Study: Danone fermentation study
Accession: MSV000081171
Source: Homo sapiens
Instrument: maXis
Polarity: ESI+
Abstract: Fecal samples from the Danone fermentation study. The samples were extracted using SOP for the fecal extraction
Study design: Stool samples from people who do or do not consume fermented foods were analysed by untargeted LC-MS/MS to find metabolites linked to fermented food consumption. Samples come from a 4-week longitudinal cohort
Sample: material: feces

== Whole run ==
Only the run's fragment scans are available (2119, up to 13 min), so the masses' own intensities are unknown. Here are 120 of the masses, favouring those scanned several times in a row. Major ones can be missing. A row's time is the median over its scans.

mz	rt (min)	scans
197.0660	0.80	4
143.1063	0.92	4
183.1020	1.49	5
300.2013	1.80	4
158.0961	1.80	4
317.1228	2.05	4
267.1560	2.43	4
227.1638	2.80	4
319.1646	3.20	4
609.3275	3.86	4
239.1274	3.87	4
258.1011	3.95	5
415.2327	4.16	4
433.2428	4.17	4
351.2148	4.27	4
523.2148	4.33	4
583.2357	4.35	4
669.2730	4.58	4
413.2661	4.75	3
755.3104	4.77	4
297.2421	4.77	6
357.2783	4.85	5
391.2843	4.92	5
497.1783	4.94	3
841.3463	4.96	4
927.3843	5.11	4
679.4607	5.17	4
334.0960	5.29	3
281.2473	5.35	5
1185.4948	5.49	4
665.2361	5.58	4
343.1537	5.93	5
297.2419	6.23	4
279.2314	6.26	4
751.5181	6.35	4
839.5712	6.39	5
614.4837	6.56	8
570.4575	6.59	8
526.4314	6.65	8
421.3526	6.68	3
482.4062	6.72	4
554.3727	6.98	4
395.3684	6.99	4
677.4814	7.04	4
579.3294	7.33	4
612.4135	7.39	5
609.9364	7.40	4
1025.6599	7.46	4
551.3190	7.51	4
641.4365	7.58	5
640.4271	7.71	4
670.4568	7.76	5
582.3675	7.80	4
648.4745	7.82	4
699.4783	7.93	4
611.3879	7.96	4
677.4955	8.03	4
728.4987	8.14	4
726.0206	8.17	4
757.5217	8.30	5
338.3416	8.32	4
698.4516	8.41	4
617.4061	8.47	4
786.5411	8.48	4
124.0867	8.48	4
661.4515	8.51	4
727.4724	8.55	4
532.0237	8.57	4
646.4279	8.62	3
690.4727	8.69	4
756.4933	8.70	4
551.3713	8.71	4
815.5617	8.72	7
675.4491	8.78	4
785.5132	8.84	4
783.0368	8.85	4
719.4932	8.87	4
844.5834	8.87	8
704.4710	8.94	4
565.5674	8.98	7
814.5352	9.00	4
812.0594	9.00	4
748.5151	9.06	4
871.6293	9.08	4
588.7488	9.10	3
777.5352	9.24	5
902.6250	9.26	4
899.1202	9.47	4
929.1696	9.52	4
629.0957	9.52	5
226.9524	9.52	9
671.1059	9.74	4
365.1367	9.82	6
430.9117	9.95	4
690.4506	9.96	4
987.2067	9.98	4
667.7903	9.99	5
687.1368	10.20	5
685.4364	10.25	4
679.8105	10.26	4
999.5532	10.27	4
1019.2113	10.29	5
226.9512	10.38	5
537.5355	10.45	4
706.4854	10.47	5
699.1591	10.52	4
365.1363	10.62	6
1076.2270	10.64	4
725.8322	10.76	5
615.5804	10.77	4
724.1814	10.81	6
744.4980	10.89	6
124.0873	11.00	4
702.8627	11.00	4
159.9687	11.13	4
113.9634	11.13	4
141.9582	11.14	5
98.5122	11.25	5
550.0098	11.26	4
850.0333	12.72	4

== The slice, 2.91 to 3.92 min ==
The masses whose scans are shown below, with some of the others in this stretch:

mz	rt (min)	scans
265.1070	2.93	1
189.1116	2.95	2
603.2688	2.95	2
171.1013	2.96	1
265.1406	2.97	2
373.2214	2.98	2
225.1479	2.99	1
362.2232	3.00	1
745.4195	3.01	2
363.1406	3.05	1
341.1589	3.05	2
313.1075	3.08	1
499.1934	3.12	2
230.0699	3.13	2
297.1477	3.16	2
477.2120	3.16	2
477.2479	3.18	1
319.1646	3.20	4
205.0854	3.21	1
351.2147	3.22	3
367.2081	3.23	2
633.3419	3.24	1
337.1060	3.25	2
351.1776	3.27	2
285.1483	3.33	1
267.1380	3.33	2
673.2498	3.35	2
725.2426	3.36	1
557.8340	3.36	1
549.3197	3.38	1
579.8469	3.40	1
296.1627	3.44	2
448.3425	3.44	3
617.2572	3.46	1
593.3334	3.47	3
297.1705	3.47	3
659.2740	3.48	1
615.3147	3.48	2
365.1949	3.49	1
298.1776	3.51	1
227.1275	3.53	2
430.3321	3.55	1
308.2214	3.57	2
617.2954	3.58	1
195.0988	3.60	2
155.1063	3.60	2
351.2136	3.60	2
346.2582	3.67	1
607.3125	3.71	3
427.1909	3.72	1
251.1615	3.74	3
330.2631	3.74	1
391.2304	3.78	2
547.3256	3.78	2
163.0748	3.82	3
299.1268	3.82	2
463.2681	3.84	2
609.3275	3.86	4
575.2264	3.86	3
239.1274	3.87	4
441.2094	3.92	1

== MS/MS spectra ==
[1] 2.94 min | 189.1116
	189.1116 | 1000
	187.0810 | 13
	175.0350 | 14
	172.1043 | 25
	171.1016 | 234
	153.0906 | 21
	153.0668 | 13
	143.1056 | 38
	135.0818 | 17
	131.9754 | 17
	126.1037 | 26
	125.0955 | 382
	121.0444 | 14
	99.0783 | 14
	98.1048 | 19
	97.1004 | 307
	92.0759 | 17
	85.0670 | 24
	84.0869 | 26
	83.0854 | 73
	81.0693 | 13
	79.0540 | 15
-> C9H16O4, seen as [M+H]+. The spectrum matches Azelaic acid, O=C(O)CCCCCCCC(=O)O (MSI level 2). Regioisomers cannot be ruled out by MS2. Belongs to Lipids and lipid-like molecules > Fatty Acyls.
Annotated peaks:
m/z 83.0854 C6H11+
m/z 97.1004 C7H13+
m/z 125.0955 C8H13O+
m/z 143.1056 C8H15O2+
m/z 153.0906 C9H13O2+
m/z 171.1016 C9H15O3+
m/z 189.1116 C9H17O4+ precursor

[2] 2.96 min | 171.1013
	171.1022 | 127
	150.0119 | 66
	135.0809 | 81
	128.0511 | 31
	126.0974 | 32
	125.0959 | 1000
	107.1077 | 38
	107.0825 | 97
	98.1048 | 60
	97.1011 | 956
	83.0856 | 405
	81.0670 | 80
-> Elutes with scan 1, and together they fit one molecule, C9H16O4, as [M+H]+ there and [M+H-H2O]+ here. So this ion is probably C9H15O3+.
Annotated peaks:
m/z 83.0856 C6H11+
m/z 97.1011 C7H13+
m/z 125.0959 C8H13O+
m/z 135.0809 C9H11O+
m/z 171.1022 C9H15O3+ precursor

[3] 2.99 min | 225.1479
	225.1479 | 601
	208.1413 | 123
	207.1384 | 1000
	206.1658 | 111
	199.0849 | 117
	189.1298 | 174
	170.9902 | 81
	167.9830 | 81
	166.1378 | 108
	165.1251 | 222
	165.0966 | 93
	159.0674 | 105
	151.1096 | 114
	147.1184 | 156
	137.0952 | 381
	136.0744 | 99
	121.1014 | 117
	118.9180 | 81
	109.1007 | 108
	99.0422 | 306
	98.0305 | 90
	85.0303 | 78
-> Ion formula C13H21O3+; adduct and structure open. (p = 0.98).
Chance of each structure for C13H20O3 [M+H]+:
CC(=O)C=CC12OC1(C)CC(O)CC2(C)C (0.19)
3,4-Dihydroxy-beta-ionone, CC(=O)C=CC1=C(C)C(O)C(O)CC1(C)C (0.07)
CC12CCC3(O1)C(C)(C)CCC(=O)C3(C)O2 (0.06)
none of these (0.68)
Annotated peaks:
m/z 109.1007 C8H13+
m/z 121.1014 C9H13+
m/z 137.0952 C9H13O+
m/z 207.1384 C13H19O2+
m/z 225.1479 C13H21O3+ precursor

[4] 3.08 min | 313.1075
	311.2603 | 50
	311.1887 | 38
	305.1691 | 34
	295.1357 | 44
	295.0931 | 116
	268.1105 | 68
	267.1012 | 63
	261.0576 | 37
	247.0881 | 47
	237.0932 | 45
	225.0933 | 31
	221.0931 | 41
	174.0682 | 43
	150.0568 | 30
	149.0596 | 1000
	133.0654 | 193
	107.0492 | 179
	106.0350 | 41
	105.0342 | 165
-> Likely formula C18H16O5 ([M+H]+, ion C18H17O5+). (p = 0.92).
Annotated peaks:
m/z 105.0342 C7H5O+
m/z 107.0492 C7H7O+
m/z 133.0654 C9H9O+
m/z 149.0596 C9H9O2+
m/z 267.1012 C17H15O3+

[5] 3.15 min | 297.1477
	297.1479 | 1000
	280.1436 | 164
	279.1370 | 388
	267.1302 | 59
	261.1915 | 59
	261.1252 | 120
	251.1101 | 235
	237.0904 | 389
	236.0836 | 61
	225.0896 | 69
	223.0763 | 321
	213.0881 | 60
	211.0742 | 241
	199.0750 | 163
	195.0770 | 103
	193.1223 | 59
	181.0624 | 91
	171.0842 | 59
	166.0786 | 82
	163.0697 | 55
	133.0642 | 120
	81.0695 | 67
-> Ion formula C19H21O3+; adduct and structure open. (p = 0.94).
Annotated peaks:
m/z 81.0695 C6H9+
m/z 133.0642 C9H9O+
m/z 193.1223 C12H17O2+
m/z 199.0750 C13H11O2+
m/z 211.0742 C14H11O2+
m/z 223.0763 C15H11O2+
m/z 225.0896 C15H13O2+
m/z 236.0836 C16H12O2+•
m/z 237.0904 C16H13O2+
m/z 279.1370 C19H19O2+
m/z 297.1479 C19H21O3+ precursor

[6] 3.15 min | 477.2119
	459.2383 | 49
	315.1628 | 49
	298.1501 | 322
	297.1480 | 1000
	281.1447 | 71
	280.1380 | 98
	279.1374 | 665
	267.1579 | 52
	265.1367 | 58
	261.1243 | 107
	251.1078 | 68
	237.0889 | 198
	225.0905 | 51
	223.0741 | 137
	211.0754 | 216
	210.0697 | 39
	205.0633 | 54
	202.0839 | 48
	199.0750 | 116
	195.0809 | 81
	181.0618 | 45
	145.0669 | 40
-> Likely formula C25H32O9 ([M+H]+, ion C25H33O9+). (p = 0.95).
Annotated peaks:
m/z 195.0809 C14H11O+
m/z 199.0750 C13H11O2+
m/z 211.0754 C14H11O2+
m/z 223.0741 C15H11O2+
m/z 225.0905 C15H13O2+
m/z 267.1579 C15H23O4+
m/z 279.1374 C19H19O2+
m/z 297.1480 C19H21O3+

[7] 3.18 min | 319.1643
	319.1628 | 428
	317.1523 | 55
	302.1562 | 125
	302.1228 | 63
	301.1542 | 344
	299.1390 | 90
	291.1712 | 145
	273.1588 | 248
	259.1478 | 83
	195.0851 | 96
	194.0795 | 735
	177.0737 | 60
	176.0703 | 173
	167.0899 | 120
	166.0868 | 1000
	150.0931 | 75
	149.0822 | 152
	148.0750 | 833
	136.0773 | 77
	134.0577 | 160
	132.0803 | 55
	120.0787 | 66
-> Likely formula C17H22N2O4 ([M+H]+, ion C17H23N2O4+). (p = 0.94).
Annotated peaks:
m/z 132.0803 C9H10N+
m/z 148.0750 C9H10NO+
m/z 166.0868 C9H12NO2+
m/z 176.0703 C10H10NO2+
m/z 273.1588 C16H21N2O2+
m/z 291.1712 C16H23N2O3+
m/z 301.1542 C17H21N2O3+
m/z 319.1628 C17H23N2O4+ precursor

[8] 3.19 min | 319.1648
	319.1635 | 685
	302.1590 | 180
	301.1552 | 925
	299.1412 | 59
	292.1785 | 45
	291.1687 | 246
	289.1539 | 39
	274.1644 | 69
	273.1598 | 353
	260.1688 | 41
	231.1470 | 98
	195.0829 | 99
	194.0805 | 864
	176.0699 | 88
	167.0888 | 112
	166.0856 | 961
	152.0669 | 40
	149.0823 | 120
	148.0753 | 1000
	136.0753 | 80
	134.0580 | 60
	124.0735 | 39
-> Likely formula C17H22N2O4 ([M+H]+, ion C17H23N2O4+). (p = 0.95).
Annotated peaks:
m/z 136.0753 C8H10NO+
m/z 148.0753 C9H10NO+
m/z 166.0856 C9H12NO2+
m/z 176.0699 C10H10NO2+
m/z 194.0805 C10H12NO3+
m/z 273.1598 C16H21N2O2+
m/z 291.1687 C16H23N2O3+
m/z 301.1552 C17H21N2O3+
m/z 319.1635 C17H23N2O4+ precursor

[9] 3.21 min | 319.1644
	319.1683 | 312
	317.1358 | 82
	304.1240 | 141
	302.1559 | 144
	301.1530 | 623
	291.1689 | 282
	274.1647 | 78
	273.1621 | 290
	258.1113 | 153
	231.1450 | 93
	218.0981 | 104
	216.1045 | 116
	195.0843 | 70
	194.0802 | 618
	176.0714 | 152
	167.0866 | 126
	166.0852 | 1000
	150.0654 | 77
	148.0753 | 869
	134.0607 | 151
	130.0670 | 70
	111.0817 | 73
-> Likely formula C17H22N2O4 ([M+H]+, ion C17H23N2O4+). (p = 0.92).
Annotated peaks:
m/z 134.0607 C8H8NO+
m/z 148.0753 C9H10NO+
m/z 166.0852 C9H12NO2+
m/z 194.0802 C10H12NO3+
m/z 258.1113 C15H16NO3+
m/z 291.1689 C16H23N2O3+
m/z 301.1530 C17H21N2O3+
m/z 319.1683 C17H23N2O4+ precursor

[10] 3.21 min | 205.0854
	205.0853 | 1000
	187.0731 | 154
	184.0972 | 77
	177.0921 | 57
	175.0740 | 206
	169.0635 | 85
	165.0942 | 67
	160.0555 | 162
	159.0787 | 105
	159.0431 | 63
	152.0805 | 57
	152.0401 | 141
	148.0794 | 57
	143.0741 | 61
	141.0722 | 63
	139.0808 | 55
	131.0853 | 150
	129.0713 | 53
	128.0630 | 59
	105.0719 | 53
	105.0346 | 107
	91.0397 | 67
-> Best ion formula, uncertain: C12H13O3+.

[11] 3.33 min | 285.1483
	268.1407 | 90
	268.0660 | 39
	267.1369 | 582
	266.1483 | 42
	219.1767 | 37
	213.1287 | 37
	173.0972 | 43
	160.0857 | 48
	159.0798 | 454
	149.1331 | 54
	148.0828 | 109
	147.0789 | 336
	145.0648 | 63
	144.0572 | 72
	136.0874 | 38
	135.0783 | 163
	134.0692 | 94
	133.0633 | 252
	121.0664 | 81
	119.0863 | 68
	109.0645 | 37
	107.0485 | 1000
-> Ion formula C18H21O3+; adduct and structure open. This ion alone may not settle the call. (p = 0.93).
Annotated peaks:
m/z 107.0485 C7H7O+
m/z 119.0863 C9H11+
m/z 145.0648 C10H9O+
m/z 149.1331 C11H17+
m/z 159.0798 C11H11O+
m/z 267.1369 C18H19O2+

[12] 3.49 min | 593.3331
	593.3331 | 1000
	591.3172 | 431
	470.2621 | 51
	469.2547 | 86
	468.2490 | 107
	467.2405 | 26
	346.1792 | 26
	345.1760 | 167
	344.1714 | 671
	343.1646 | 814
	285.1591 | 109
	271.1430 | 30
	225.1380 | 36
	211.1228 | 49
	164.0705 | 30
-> Likely formula C33H44N4O6 ([M+H]+, ion C33H45N4O6+). (p = 0.86). Likely class: Tetrapyrroles and derivatives.
Chance of each structure for C33H44N4O6 [M+H]+:
CCC1=C(C)C(=O)NC1CC1=NC(=Cc2[nH]c(CC3NC(=O)C(CC)C3C)c(C)c2CCC(=O)O)C(CCC(=O)O)=C1C (in silico) (0.12)
CCC=C(C)C(Cc1[nH]c(C=C2N=C(CC3NC(=O)C(C)=C3CC)C(C)=C2CCC(=O)O)c(CCC(=O)O)c1C)NC=O (0.04)
none of these (0.84)
Annotated peaks:
m/z 211.1228 C14H15N2+
m/z 225.1380 C15H17N2+
m/z 285.1591 C17H21N2O2+
m/z 343.1646 C19H23N2O4+
m/z 344.1714 C19H24N2O4+•
m/z 468.2490 C26H34N3O5+
m/z 469.2547 C26H35N3O5+•
m/z 470.2621 C26H36N3O5+
m/z 593.3331 C33H45N4O6+ precursor

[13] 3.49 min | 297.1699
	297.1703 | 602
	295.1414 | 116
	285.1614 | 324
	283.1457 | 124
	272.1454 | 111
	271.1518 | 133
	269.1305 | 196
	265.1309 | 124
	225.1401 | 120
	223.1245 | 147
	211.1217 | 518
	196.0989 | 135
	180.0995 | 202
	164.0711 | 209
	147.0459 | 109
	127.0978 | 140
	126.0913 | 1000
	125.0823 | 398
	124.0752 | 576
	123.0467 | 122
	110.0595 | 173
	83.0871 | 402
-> Fragments with one fitting formula: 126.0913 C7H12NO+.

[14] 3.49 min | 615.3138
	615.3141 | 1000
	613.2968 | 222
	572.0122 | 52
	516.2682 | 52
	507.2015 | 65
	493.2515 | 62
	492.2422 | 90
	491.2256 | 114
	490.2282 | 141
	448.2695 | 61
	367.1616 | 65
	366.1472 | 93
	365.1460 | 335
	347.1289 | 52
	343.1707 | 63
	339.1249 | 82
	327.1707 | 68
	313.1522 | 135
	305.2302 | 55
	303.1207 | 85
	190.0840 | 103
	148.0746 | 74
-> Appears at about the same time as scan 12, and together they fit one molecule, C33H44N4O6, as [M+H]+ there and [M+Na]+ here. That would make the ion C33H44N4NaO6+.
Chance of each structure for C33H44N4O6 [M+Na]+:
Urobilinogen, CCC1=C(C)C(Cc2[nH]c(Cc3[nH]c(CC4NC(=O)C(C)=C4CC)c(C)c3CCC(=O)O)c(CCC(=O)O)c2C)NC1=O (0.34)
none of these (0.66)
Annotated peaks:
m/z 148.0746 C9H10NO+
m/z 190.0840 C9H13NNaO2+
m/z 313.1522 C16H22N2NaO3+
m/z 347.1289 C22H19O4+
m/z 490.2282 C26H33N3NaO5+
m/z 492.2422 C32H32N2O3+•
m/z 493.2515 C26H36N3NaO5+•
m/z 516.2682 C28H37N4NaO4+•
m/z 615.3141 C33H44N4NaO6+ precursor

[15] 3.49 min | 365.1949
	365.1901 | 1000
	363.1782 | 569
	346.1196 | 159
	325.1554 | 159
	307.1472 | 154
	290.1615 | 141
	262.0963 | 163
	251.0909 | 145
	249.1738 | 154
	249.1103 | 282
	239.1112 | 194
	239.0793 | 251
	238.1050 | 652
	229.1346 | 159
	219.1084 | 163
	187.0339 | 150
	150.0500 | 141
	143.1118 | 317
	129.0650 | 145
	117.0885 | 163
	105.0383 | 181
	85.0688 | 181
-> Best ion formula, uncertain: C18H30NaO6+. A better scan would help confirm this.

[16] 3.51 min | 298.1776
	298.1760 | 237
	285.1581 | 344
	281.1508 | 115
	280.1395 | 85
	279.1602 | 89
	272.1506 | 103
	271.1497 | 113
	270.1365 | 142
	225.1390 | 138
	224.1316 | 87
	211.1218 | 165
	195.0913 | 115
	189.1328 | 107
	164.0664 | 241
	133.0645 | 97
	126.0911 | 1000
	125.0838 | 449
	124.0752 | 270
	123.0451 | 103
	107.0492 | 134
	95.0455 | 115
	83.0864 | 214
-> Best ion formula, uncertain: C17H25NNaO2+. A better scan would help confirm this. (p = 0.72).
Chance of each structure for C17H25NO2 [M+Na]+:
Menthyl anthranilate, CC1CCC(C(C)C)C(OC(=O)c2ccccc2N)C1 (0.13)
none of these (0.87)
Annotated peaks:
m/z 83.0864 C6H11+
m/z 107.0492 C7H7O+
m/z 124.0752 C7H10NO+
m/z 126.0911 C7H12NO+
m/z 133.0645 C9H9O+
m/z 281.1508 C17H22NaO2+
m/z 298.1760 C17H25NNaO2+ precursor

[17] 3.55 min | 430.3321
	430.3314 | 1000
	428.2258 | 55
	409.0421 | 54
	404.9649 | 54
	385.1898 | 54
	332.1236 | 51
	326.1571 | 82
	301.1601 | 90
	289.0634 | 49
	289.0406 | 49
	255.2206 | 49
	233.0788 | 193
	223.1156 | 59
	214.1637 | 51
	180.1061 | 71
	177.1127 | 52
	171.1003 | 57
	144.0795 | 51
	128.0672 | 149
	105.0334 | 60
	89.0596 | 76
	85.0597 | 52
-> Best ion formula, uncertain: C27H44NO3+.

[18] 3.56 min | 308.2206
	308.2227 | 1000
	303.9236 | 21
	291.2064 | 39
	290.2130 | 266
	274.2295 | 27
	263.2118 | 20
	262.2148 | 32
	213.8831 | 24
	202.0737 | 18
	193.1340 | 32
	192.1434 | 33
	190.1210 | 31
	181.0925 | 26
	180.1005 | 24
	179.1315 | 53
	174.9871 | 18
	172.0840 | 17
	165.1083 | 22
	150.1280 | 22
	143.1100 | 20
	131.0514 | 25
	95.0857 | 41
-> Ion formula C18H30NO3+; adduct and structure open. A better scan would help confirm this.

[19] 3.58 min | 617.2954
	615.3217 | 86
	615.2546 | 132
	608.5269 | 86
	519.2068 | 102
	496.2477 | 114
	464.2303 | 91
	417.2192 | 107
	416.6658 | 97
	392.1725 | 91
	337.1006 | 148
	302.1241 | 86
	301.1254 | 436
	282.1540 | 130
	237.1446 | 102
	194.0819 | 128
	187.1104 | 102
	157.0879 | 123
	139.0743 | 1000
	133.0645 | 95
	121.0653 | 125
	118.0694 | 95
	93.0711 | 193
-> Best ion formula, uncertain: C33H45O11+. A better scan would help confirm this. (p = 0.82).
Annotated peaks:
m/z 121.0653 C8H9O+
m/z 133.0645 C9H9O+
m/z 139.0743 C8H11O2+
m/z 187.1104 C13H15O+
m/z 496.2477 C29H36O7+•

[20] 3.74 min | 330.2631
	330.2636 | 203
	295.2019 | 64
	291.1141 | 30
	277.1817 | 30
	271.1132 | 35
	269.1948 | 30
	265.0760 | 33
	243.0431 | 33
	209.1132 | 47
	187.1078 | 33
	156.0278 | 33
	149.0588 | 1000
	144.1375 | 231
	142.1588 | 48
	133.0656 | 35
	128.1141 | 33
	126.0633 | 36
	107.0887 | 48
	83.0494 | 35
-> Ion formula C18H36NO4+; adduct and structure open. (p = 0.95).
Annotated peaks:
m/z 142.1588 C9H20N+
m/z 144.1375 C8H18NO+
m/z 149.0588 C9H9O2+
m/z 330.2636 C18H36NO4+ precursor

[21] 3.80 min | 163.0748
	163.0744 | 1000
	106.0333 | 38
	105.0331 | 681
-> Ion formula C10H11O2+; adduct and structure open. Possibly formed in the source. (p = 1.00).
Annotated peaks:
m/z 105.0331 C7H5O+
m/z 163.0744 C10H11O2+ precursor

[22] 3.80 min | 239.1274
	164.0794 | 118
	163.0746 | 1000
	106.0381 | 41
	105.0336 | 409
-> Likely formula C13H18O4 ([M+H]+, ion C13H19O4+). (p = 1.00). Likely class: Benzene and substituted derivatives.
Annotated peaks:
m/z 105.0336 C7H5O+
m/z 163.0746 C10H11O2+

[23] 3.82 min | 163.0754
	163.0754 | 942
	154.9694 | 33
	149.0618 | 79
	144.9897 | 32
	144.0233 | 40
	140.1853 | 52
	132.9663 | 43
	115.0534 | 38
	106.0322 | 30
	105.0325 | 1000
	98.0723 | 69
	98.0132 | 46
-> Ion formula C10H11O2+; adduct and structure open. Possibly formed in the source. (p = 0.91).
Annotated peaks:
m/z 105.0325 C7H5O+
m/z 163.0754 C10H11O2+ precursor

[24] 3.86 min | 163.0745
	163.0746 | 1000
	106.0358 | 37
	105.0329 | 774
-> Ion formula C10H11O2+; adduct and structure open. Possibly formed in the source. (p = 1.00).
Annotated peaks:
m/z 105.0329 C7H5O+
m/z 163.0746 C10H11O2+ precursor

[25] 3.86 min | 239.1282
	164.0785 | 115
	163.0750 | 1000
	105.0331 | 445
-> Likely formula C13H18O4 ([M+H]+, ion C13H19O4+). (p = 1.00). Likely class: Benzene and substituted derivatives.
Annotated peaks:
m/z 105.0331 C7H5O+
m/z 163.0750 C10H11O2+

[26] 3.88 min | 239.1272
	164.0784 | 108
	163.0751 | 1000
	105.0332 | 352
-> Likely formula C13H18O4 ([M+H]+, ion C13H19O4+). (p = 1.00). Likely class: Benzene and substituted derivatives.
Annotated peaks:
m/z 105.0332 C7H5O+
m/z 163.0751 C10H11O2+

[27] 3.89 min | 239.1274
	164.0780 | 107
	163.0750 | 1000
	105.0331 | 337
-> Likely formula C13H18O4 ([M+H]+, ion C13H19O4+). (p = 1.00). Likely class: Benzene and substituted derivatives.
Annotated peaks:
m/z 105.0331 C7H5O+
m/z 163.0750 C10H11O2+

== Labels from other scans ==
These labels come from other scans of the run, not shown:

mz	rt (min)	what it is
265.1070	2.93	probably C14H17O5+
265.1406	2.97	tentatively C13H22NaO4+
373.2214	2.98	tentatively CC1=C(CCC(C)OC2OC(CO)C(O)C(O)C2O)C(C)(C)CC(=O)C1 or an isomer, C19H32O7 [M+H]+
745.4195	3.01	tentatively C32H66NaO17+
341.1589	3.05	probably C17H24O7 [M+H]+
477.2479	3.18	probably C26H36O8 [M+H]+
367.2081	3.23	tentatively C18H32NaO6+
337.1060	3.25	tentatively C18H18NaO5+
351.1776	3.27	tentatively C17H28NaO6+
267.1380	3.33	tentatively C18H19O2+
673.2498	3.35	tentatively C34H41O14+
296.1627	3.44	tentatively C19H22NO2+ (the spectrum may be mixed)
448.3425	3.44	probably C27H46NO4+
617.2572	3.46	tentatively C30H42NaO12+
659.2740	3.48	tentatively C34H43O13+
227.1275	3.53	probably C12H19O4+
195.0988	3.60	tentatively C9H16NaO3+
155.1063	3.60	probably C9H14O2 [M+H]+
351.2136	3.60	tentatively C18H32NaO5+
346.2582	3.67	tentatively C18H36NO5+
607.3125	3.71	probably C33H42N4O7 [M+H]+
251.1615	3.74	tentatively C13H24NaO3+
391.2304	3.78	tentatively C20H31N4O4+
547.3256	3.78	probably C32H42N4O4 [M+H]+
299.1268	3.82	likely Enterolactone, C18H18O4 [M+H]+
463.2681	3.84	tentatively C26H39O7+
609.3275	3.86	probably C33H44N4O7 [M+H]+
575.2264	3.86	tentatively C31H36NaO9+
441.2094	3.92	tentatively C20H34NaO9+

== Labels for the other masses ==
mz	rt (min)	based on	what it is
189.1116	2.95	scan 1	putatively Azelaic acid, C9H16O4 [M+H]+
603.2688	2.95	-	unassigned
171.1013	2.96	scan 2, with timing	probably [M+H-H2O]+ of the molecule that gives 189.1116 (putatively Azelaic acid)
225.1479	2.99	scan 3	C13H21O3+
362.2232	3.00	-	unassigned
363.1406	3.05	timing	probably [M+Na]+ of the molecule that gives 341.1589 (C17H24O7)
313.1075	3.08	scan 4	probably C18H16O5 [M+H]+
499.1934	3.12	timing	probably [M+Na]+ of the molecule that gives 477.2120 (C25H32O9)
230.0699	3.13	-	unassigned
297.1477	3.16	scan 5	C19H21O3+
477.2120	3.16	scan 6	probably C25H32O9 [M+H]+
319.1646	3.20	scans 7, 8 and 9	probably C17H22N2O4 [M+H]+
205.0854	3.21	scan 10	tentatively C12H13O3+
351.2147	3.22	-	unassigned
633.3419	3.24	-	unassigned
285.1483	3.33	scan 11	probably C18H21O3+
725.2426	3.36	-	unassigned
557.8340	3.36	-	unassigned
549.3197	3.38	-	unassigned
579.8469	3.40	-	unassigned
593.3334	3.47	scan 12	probably C33H44N4O6 [M+H]+
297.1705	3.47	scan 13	unassigned
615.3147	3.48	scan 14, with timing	probably [M+Na]+ of the molecule that gives 593.3334 (C33H44N4O6)
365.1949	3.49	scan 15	tentatively C18H30NaO6+
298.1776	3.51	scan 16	tentatively C17H25NNaO2+
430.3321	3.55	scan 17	tentatively C27H44NO3+
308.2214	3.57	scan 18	probably C18H30NO3+
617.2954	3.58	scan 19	tentatively C33H45O11+
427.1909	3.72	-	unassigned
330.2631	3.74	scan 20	C18H36NO4+
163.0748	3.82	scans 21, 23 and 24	C10H11O2+
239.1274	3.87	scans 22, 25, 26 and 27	probably C13H18O4 [M+H]+

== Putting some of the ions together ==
- At 2.95 min, 2 masses probably come from one molecule, putatively Azelaic acid (C9H16O4): 189.1116 [M+H]+ and 171.1013 [M+H-H2O]+.
- At 3.05 min, 2 masses probably come from one molecule, C17H24O7: 341.1589 [M+H]+ and 363.1406 [M+Na]+.
- At 3.16 min, 2 masses probably come from one molecule, C25H32O9: 477.2120 [M+H]+ and 499.1934 [M+Na]+.
- At 3.47 min, 2 masses probably come from one molecule, C33H44N4O6: 593.3334 [M+H]+ and 615.3147 [M+Na]+.